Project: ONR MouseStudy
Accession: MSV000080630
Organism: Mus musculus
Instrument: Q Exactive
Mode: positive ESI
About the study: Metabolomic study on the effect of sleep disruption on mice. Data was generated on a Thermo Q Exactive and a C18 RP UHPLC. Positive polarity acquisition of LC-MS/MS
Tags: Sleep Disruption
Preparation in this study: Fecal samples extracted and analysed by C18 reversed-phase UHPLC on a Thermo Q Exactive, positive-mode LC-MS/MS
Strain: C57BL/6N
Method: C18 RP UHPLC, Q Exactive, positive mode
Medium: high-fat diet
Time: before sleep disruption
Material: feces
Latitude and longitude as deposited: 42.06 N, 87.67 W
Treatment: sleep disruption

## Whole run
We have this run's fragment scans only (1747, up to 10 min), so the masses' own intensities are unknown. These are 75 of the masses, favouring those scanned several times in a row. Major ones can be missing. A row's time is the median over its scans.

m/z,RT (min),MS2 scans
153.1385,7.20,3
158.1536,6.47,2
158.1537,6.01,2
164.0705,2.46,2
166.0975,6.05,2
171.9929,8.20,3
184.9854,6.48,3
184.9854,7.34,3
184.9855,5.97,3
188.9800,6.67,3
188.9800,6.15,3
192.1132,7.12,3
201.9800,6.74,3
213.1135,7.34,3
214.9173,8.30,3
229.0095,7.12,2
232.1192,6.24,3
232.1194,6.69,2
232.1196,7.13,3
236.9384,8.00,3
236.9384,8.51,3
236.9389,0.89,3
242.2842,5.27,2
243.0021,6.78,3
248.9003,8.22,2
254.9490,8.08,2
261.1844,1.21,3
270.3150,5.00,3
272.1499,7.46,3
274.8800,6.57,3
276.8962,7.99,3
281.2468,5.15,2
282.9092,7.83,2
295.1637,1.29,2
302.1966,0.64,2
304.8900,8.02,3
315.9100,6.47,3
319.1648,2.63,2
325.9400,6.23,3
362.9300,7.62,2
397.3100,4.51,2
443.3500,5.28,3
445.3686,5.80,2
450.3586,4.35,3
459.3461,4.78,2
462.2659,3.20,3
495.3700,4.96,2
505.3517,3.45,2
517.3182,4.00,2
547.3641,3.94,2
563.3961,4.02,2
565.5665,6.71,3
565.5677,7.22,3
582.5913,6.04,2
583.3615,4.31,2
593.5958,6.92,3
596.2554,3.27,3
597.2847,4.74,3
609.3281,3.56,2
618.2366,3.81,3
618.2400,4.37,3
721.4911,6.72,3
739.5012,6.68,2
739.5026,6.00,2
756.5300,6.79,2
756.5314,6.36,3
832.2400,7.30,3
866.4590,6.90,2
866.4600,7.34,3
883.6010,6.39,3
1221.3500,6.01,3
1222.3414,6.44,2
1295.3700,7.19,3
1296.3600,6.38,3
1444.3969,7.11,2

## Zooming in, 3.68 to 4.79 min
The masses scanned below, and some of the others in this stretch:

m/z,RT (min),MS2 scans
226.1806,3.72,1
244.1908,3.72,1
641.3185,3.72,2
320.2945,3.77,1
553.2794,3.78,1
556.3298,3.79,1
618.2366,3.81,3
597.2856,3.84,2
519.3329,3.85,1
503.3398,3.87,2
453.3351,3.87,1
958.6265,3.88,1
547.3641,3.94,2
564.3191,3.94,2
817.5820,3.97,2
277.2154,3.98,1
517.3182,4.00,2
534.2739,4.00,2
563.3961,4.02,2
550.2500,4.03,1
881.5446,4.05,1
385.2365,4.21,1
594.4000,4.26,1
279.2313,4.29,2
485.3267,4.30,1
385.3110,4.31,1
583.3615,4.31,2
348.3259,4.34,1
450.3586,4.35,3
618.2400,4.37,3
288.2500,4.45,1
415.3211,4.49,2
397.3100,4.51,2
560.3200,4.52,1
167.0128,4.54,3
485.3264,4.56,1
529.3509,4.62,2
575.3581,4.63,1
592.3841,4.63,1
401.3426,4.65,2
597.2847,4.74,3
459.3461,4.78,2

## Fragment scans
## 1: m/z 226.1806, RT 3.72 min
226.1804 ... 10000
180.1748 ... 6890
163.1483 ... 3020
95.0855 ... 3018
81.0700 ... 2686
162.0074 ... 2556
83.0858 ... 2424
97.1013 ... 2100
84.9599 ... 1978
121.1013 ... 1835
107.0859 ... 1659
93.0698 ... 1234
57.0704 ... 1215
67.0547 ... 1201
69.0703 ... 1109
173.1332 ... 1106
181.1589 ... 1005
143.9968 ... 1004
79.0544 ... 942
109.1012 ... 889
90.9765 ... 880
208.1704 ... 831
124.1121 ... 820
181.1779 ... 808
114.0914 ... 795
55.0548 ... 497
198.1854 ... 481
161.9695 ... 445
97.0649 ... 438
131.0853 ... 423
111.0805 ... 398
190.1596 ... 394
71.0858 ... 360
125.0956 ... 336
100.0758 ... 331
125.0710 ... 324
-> The ion is C13H24NO2+. (p = 1.00).
Assigned peaks:
  m/z 55.0548 C4H7+
  m/z 57.0704 C4H9+
  m/z 67.0547 C5H7+
  m/z 69.0703 C5H9+
  m/z 71.0858 C5H11+
  m/z 79.0544 C6H7+
  m/z 81.0700 C6H9+
  m/z 83.0858 C6H11+
  m/z 93.0698 C7H9+
  m/z 95.0855 C7H11+
  m/z 97.0649 C6H9O+
  m/z 97.1013 C7H13+
  m/z 100.0758 C5H10NO+
  m/z 107.0859 C8H11+
  m/z 109.1012 C8H13+
  m/z 111.0805 C7H11O+
  m/z 114.0914 C6H12NO+
  m/z 121.1013 C9H13+
  m/z 124.1121 C8H14N+
  m/z 125.0956 C8H13O+
  m/z 131.0853 C10H11+
  m/z 163.1483 C12H19+ loss of CH5NO2
  m/z 173.1332 C13H17+ loss of 2 H2O + NH3
  m/z 180.1748 C12H22N+ loss of CH2O2
  m/z 181.1589 C12H21O+ loss of CH3NO
  m/z 190.1596 C13H20N+ loss of 2 H2O
  m/z 198.1854 C12H24NO+ loss of CO
  m/z 208.1704 C13H22NO+ loss of H2O
  m/z 226.1804 precursor

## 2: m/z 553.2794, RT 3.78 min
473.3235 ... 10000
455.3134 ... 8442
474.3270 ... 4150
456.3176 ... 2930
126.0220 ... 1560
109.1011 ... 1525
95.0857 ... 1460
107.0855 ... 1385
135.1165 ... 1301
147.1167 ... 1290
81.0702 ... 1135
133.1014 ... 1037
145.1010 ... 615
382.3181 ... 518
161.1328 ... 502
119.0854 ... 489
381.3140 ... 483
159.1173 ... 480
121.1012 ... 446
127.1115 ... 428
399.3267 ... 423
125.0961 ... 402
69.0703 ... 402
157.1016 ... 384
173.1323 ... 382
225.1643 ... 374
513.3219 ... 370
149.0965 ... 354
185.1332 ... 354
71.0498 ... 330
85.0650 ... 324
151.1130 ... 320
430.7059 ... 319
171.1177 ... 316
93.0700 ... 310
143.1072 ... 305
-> Likely formula C27H46O8S ([M+Na]+, ion C27H46NaO8S+). (p = 0.94). Class: Steroids and steroid derivatives.
Assigned peaks:
  m/z 69.0703 C5H9+
  m/z 81.0702 C6H9+
  m/z 95.0857 C7H11+
  m/z 107.0855 C8H11+
  m/z 109.1011 C8H13+
  m/z 119.0854 C9H11+
  m/z 121.1012 C9H13+
  m/z 125.0961 C8H13O+
  m/z 127.1115 C8H15O+
  m/z 133.1014 C10H13+
  m/z 135.1165 C10H15+
  m/z 145.1010 C11H13+
  m/z 147.1167 C11H15+
  m/z 159.1173 C12H15+
  m/z 161.1328 C12H17+
  m/z 455.3134 C27H44NaO4+ loss of H2O4S
  m/z 473.3235 C27H46NaO5+ loss of SO3

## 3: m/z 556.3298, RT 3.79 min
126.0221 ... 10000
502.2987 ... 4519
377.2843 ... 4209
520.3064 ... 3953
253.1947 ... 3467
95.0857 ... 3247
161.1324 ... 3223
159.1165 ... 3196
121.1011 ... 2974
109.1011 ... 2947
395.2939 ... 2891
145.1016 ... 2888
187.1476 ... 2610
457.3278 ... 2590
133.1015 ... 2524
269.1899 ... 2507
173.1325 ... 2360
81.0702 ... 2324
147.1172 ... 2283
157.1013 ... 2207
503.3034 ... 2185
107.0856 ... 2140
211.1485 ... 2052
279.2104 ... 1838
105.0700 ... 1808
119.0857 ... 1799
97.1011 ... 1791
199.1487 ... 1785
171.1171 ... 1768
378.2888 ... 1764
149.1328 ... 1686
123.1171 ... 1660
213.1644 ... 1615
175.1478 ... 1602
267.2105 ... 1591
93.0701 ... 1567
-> Likely formula C29H49NO7S ([M+H]+, ion C29H50NO7S+). (p = 0.85). Class: Steroids and steroid derivatives.
Assigned peaks:
  m/z 81.0702 C6H9+
  m/z 93.0701 C7H9+
  m/z 95.0857 C7H11+
  m/z 97.1011 C7H13+
  m/z 105.0700 C8H9+
  m/z 107.0856 C8H11+
  m/z 109.1011 C8H13+
  m/z 119.0857 C9H11+
  m/z 121.1011 C9H13+
  m/z 123.1171 C9H15+
  m/z 126.0221 C2H8NO3S+
  m/z 133.1015 C10H13+
  m/z 145.1016 C11H13+
  m/z 147.1172 C11H15+
  m/z 149.1328 C11H17+
  m/z 157.1013 C12H13+
  m/z 159.1165 C12H15+
  m/z 161.1324 C12H17+
  m/z 171.1171 C13H15+
  m/z 173.1325 C13H17+
  m/z 175.1478 C13H19+
  m/z 187.1476 C14H19+
  m/z 199.1487 C15H19+
  m/z 211.1485 C16H19+
  m/z 213.1644 C16H21+
  m/z 253.1947 C19H25+
  m/z 267.2105 C20H27+
  m/z 269.1899 C19H25O+
  m/z 279.2104 C21H27+
  m/z 377.2843 C27H37O+
  m/z 395.2939 C27H39O2+
  m/z 502.2987 C29H44NO4S+ loss of 3 H2O
  m/z 520.3064 C29H46NO5S+ loss of 2 H2O

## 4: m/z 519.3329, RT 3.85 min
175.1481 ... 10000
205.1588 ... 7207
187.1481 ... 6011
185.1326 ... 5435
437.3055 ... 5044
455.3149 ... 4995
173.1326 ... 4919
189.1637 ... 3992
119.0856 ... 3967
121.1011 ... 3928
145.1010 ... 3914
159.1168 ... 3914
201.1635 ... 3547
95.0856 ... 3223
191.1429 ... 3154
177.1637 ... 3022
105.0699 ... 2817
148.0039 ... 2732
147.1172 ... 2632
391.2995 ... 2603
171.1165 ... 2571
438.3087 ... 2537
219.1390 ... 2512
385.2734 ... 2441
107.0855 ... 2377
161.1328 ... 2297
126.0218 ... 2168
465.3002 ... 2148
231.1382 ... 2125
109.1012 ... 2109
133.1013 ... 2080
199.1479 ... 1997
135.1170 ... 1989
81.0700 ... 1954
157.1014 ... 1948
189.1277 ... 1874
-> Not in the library, but it fragments like a known compound (CC1CCC2(C(=O)O)CCC3(C)C(=CCC4C5(C)C(O)C(O)C(O)C(C)(C)C5CCC43C)C2C1(C)O) offset by +13.9793 = +O -H2. Formula C30H46O7, [M+H]+. The link is tentative.
Assigned peaks:
  m/z 95.0856 C7H11+
  m/z 105.0699 C8H9+
  m/z 107.0855 C8H11+
  m/z 119.0856 C9H11+
  m/z 121.1011 C9H13+
  m/z 133.1013 C10H13+
  m/z 135.1170 C10H15+
  m/z 145.1010 C11H13+
  m/z 147.1172 C11H15+
  m/z 157.1014 C12H13+
  m/z 159.1168 C12H15+
  m/z 161.1328 C12H17+
  m/z 171.1165 C13H15+
  m/z 173.1326 C13H17+
  m/z 175.1481 C13H19+
  m/z 185.1326 C14H17+
  m/z 187.1481 C14H19+
  m/z 189.1277 C13H17O+
  m/z 189.1637 C14H21+
  m/z 191.1429 C13H19O+
  m/z 199.1479 C15H19+
  m/z 201.1635 C15H21+
  m/z 205.1588 C14H21O+
  m/z 219.1390 C14H19O2+
  m/z 231.1382 C15H19O2+
  m/z 437.3055 C29H41O3+
  m/z 455.3149 C29H43O4+ loss of CH2O2 + H2O
  m/z 465.3002 C30H41O4+ loss of 3 H2O

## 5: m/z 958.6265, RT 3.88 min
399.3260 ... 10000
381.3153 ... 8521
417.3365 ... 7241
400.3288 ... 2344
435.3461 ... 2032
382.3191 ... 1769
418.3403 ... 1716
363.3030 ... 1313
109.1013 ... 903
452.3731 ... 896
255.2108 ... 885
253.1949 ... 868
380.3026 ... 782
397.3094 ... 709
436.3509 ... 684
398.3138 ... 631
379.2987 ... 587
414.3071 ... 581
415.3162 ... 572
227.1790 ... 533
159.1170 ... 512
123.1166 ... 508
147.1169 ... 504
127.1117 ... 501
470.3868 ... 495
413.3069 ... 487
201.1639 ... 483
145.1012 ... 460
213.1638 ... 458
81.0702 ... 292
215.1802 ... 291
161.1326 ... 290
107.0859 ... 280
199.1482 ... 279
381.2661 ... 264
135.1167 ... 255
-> Small ions: 159.1170 C12H15+, 147.1169 C11H15+, 123.1166 C9H15+, 109.1013 C8H13+.

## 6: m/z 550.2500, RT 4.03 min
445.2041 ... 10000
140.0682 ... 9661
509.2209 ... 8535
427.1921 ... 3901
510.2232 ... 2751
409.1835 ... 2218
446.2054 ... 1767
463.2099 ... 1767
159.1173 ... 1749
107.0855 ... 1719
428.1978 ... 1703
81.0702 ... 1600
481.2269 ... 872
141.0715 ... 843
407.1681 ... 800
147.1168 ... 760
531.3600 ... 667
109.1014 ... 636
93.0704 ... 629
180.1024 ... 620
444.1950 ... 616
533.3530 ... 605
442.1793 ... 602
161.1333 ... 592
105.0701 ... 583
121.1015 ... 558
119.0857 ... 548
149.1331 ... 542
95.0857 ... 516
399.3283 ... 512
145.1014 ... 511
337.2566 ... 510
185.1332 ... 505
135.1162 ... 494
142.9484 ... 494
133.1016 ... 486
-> Small ions: 161.1333 C12H17+, 159.1173 C12H15+, 149.1331 C11H17+, 147.1168 C11H15+, 145.1014 C11H13+, 121.1015 C9H13+, 119.0857 C9H11+, 109.1014 C8H13+, 107.0855 C8H11+, 105.0701 C8H9+, 95.0857 C7H11+, 93.0704 C7H9+, 81.0702 C6H9+.

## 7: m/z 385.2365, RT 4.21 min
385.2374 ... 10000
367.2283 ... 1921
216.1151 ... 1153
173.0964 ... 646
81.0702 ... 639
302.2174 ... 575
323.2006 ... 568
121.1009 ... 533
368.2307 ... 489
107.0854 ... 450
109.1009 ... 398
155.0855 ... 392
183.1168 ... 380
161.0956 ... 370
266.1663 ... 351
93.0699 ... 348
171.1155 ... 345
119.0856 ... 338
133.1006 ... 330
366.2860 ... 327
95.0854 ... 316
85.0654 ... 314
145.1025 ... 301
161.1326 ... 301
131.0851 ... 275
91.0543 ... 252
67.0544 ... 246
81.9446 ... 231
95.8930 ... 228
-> The ion is C24H33O4+. (p = 0.92).
Assigned peaks:
  m/z 67.0544 C5H7+
  m/z 81.0702 C6H9+
  m/z 85.0654 C5H9O+
  m/z 91.0543 C7H7+
  m/z 93.0699 C7H9+
  m/z 95.0854 C7H11+
  m/z 107.0854 C8H11+
  m/z 109.1009 C8H13+
  m/z 119.0856 C9H11+
  m/z 121.1009 C9H13+
  m/z 131.0851 C10H11+
  m/z 133.1006 C10H13+
  m/z 155.0855 C12H11+
  m/z 161.0956 C11H13O+
  m/z 161.1326 C12H17+
  m/z 173.0964 C12H13O+
  m/z 183.1168 C14H15+
  m/z 216.1151 C14H16O2+•
  m/z 266.1663 C19H22O+•
  m/z 323.2006 C22H27O2+ loss of C2H6O2
  m/z 367.2283 C24H31O3+ loss of H2O
  m/z 385.2374 precursor

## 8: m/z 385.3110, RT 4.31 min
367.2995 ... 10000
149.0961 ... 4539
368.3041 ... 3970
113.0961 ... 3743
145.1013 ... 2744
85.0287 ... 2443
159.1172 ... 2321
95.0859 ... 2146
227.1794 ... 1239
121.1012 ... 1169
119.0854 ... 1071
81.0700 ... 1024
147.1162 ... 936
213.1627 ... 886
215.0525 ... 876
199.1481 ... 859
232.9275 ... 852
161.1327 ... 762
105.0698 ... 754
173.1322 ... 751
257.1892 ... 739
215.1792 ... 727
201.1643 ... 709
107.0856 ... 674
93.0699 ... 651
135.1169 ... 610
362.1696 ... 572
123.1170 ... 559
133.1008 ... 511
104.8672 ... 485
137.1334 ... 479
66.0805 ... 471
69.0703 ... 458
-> The ion is C26H41O2+. (p = 1.00).
Assigned peaks:
  m/z 69.0703 C5H9+
  m/z 81.0700 C6H9+
  m/z 85.0287 C4H5O2+
  m/z 93.0699 C7H9+
  m/z 95.0859 C7H11+
  m/z 105.0698 C8H9+
  m/z 107.0856 C8H11+
  m/z 113.0961 C7H13O+
  m/z 119.0854 C9H11+
  m/z 121.1012 C9H13+
  m/z 123.1170 C9H15+
  m/z 133.1008 C10H13+
  m/z 135.1169 C10H15+
  m/z 137.1334 C10H17+
  m/z 145.1013 C11H13+
  m/z 147.1162 C11H15+
  m/z 149.0961 C10H13O+
  m/z 159.1172 C12H15+
  m/z 161.1327 C12H17+
  m/z 173.1322 C13H17+
  m/z 199.1481 C15H19+
  m/z 201.1643 C15H21+
  m/z 213.1627 C16H21+
  m/z 215.1792 C16H23+
  m/z 227.1794 C17H23+
  m/z 257.1892 C18H25O+
  m/z 367.2995 C26H39O+ loss of H2O

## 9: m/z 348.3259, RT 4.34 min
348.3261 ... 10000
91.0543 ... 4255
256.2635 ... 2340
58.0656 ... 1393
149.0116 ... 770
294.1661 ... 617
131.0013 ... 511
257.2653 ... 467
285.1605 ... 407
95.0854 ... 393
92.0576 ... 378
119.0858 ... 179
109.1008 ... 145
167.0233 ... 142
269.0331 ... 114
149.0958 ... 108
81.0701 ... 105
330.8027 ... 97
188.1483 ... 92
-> Likely formula C23H42NO ([M]+, ion C23H42NO+). (p = 0.91).
Ranked candidates for C23H42NO [M]+:
  C[N+](C)(CCCCCCCCCCCCCCO)Cc1ccccc1 (in silico): 0.18
  none of these: 0.82
Assigned peaks:
  m/z 58.0656 C3H8N+
  m/z 91.0543 C7H7+
  m/z 95.0854 C7H11+
  m/z 119.0858 C9H11+
  m/z 256.2635 C16H34NO+ loss of C7H8
  m/z 348.3261 precursor

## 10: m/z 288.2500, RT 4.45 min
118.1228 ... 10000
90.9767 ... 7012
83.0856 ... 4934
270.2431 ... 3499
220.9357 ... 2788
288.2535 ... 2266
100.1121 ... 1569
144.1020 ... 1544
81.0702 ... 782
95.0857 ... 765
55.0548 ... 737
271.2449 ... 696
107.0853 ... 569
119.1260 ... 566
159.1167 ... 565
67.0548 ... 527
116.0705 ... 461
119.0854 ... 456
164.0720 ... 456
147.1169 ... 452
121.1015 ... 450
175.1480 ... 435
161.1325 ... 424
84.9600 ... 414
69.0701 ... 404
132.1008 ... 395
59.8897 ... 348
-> Small ions: 83.0856 C6H11+, 81.0702 C6H9+, 67.0548 C5H7+, 55.0548 C4H7+.

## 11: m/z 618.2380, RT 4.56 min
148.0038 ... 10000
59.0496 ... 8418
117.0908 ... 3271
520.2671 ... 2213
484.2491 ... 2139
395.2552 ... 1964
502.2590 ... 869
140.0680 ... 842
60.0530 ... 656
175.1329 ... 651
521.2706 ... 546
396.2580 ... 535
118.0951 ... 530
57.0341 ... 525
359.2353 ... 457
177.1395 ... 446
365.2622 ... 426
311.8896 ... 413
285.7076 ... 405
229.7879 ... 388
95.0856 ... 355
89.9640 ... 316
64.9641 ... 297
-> Likely formula C26H45NO10S2 ([M+Na]+, ion C26H45NNaO10S2+). (p = 0.97).
Assigned peaks:
  m/z 57.0341 C3H5O+
  m/z 59.0496 C3H7O+
  m/z 117.0908 C6H13O2+
  m/z 140.0680 C5H11NNaO2+
  m/z 175.1329 C9H19O3+

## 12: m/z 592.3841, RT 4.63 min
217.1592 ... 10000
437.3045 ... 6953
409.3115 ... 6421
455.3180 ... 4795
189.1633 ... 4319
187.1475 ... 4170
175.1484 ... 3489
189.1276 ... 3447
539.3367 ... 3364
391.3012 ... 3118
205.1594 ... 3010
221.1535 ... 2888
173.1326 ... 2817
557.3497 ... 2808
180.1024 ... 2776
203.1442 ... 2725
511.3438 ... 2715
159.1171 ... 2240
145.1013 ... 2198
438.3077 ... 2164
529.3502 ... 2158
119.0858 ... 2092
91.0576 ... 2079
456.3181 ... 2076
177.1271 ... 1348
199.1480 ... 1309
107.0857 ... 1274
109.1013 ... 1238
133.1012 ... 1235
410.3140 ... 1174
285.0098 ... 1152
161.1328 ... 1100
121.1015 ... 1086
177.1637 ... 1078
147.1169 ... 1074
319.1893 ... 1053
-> The ion is C33H54NO8+. (p = 0.95).
Assigned peaks:
  m/z 107.0857 C8H11+
  m/z 109.1013 C8H13+
  m/z 119.0858 C9H11+
  m/z 121.1015 C9H13+
  m/z 133.1012 C10H13+
  m/z 145.1013 C11H13+
  m/z 147.1169 C11H15+
  m/z 159.1171 C12H15+
  m/z 161.1328 C12H17+
  m/z 173.1326 C13H17+
  m/z 175.1484 C13H19+
  m/z 177.1271 C12H17O+
  m/z 177.1637 C13H21+
  m/z 180.1024 C10H14NO2+
  m/z 187.1475 C14H19+
  m/z 189.1276 C13H17O+
  m/z 189.1633 C14H21+
  m/z 199.1480 C15H19+
  m/z 203.1442 C14H19O+
  m/z 205.1594 C14H21O+
  m/z 217.1592 C15H21O+
  m/z 221.1535 C14H21O2+
  m/z 319.1893 C19H27O4+
  m/z 409.3115 C28H41O2+
  m/z 511.3438 C32H47O5+
  m/z 529.3502 C32H49O6+ loss of CH5NO2
  m/z 539.3367 C33H47O6+ loss of 2 H2O + NH3
  m/z 557.3497 C33H49O7+ loss of H2O + NH3

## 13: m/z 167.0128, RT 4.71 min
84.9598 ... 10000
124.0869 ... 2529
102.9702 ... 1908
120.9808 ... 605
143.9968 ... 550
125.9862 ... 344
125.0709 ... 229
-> Likely calcium adduct ion: CaC5H7N2O2+. (p = 0.89)

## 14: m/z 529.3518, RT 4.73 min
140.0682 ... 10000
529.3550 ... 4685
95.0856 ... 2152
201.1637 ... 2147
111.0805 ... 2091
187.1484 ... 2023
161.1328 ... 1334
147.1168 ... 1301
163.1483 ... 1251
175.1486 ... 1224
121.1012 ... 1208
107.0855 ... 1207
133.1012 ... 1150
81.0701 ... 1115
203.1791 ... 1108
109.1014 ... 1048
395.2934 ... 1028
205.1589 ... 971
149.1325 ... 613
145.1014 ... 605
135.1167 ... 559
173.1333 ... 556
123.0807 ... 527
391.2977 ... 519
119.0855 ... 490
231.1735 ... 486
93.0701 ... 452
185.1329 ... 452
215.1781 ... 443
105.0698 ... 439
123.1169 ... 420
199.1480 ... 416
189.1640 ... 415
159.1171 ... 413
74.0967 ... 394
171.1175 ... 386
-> Small ions: 173.1333 C13H17+, 163.1483 C12H19+, 161.1328 C12H17+, 149.1325 C11H17+, 147.1168 C11H15+, 145.1014 C11H13+, 135.1167 C10H15+, 133.1012 C10H13+, 123.0807 C8H11O+, 121.1012 C9H13+, 109.1014 C8H13+, 107.0855 C8H11+, 95.0856 C7H11+, 81.0701 C6H9+.

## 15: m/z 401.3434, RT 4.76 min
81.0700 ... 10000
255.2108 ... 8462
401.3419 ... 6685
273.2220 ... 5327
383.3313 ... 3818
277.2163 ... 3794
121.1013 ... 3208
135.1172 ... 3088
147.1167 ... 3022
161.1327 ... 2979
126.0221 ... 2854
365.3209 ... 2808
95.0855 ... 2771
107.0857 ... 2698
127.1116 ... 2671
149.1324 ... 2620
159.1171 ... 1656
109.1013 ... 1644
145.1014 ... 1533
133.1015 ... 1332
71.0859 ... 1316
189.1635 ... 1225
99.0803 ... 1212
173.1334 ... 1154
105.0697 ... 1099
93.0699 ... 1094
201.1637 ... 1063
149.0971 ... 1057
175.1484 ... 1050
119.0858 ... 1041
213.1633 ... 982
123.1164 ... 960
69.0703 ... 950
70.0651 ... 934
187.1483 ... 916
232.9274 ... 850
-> The ion is C27H45O2+. (p = 1.00).
Assigned peaks:
  m/z 69.0703 C5H9+
  m/z 71.0859 C5H11+
  m/z 81.0700 C6H9+
  m/z 93.0699 C7H9+
  m/z 95.0855 C7H11+
  m/z 99.0803 C6H11O+
  m/z 105.0697 C8H9+
  m/z 107.0857 C8H11+
  m/z 109.1013 C8H13+
  m/z 119.0858 C9H11+
  m/z 121.1013 C9H13+
  m/z 123.1164 C9H15+
  m/z 127.1116 C8H15O+
  m/z 133.1015 C10H13+
  m/z 135.1172 C10H15+
  m/z 145.1014 C11H13+
  m/z 147.1167 C11H15+
  m/z 149.0971 C10H13O+
  m/z 149.1324 C11H17+
  m/z 159.1171 C12H15+
  m/z 161.1327 C12H17+
  m/z 173.1334 C13H17+
  m/z 175.1484 C13H19+
  m/z 187.1483 C14H19+
  m/z 189.1635 C14H21+
  m/z 201.1637 C15H21+
  m/z 213.1633 C16H21+
  m/z 255.2108 C19H27+
  m/z 273.2220 C19H29O+
  m/z 277.2163 C18H29O2+
  m/z 365.3209 C27H41+ loss of 2 H2O
  m/z 383.3313 C27H43O+ loss of H2O
  m/z 401.3419 precursor

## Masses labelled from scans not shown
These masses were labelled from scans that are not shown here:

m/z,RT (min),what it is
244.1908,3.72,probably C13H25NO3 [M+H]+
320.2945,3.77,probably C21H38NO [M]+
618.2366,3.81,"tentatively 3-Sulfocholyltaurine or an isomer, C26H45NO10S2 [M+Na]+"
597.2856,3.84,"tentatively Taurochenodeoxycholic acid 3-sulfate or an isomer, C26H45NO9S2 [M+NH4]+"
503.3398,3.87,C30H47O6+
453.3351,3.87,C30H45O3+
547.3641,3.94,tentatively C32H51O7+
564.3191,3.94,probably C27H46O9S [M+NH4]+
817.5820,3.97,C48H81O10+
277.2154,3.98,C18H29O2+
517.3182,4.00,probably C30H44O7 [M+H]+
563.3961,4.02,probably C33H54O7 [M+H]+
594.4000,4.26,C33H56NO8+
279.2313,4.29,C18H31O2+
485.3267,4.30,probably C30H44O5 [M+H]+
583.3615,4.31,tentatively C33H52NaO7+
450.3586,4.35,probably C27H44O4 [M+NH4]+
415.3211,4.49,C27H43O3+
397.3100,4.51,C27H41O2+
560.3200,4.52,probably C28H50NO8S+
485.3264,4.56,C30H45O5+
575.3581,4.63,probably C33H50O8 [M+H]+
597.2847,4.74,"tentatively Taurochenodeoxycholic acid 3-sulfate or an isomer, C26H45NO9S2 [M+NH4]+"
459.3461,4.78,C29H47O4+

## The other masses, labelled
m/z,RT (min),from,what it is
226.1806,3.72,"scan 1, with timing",probably [M+H-H2O]+ of the molecule that gives 244.1908 (C13H25NO3)
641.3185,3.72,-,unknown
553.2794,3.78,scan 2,probably C27H46O8S [M+Na]+
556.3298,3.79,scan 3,probably C29H49NO7S [M+H]+
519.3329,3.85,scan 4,probably C30H46O7 [M+H]+
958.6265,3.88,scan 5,unknown
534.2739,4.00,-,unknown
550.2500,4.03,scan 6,unknown
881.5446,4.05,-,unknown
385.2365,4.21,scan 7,C24H33O4+
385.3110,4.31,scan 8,C26H41O2+
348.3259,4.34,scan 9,probably C23H42NO [M]+
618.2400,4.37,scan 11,probably C26H45NO10S2 [M+Na]+
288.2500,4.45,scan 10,unknown
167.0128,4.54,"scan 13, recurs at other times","probably a calcium adduct ion (perhaps background, or a peak's tail)"
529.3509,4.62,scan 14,unknown
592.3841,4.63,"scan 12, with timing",probably [M+NH4]+ of the molecule that gives 575.3581 (C33H50O8)
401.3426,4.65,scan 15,C27H45O2+

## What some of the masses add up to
- At 3.72 min, 2 masses probably come from one molecule, C13H25NO3: 244.1908 [M+H]+ and 226.1806 [M+H-H2O]+.
- At 4.63 min, 2 masses probably come from one molecule, C33H50O8: 575.3581 [M+H]+ and 592.3841 [M+NH4]+.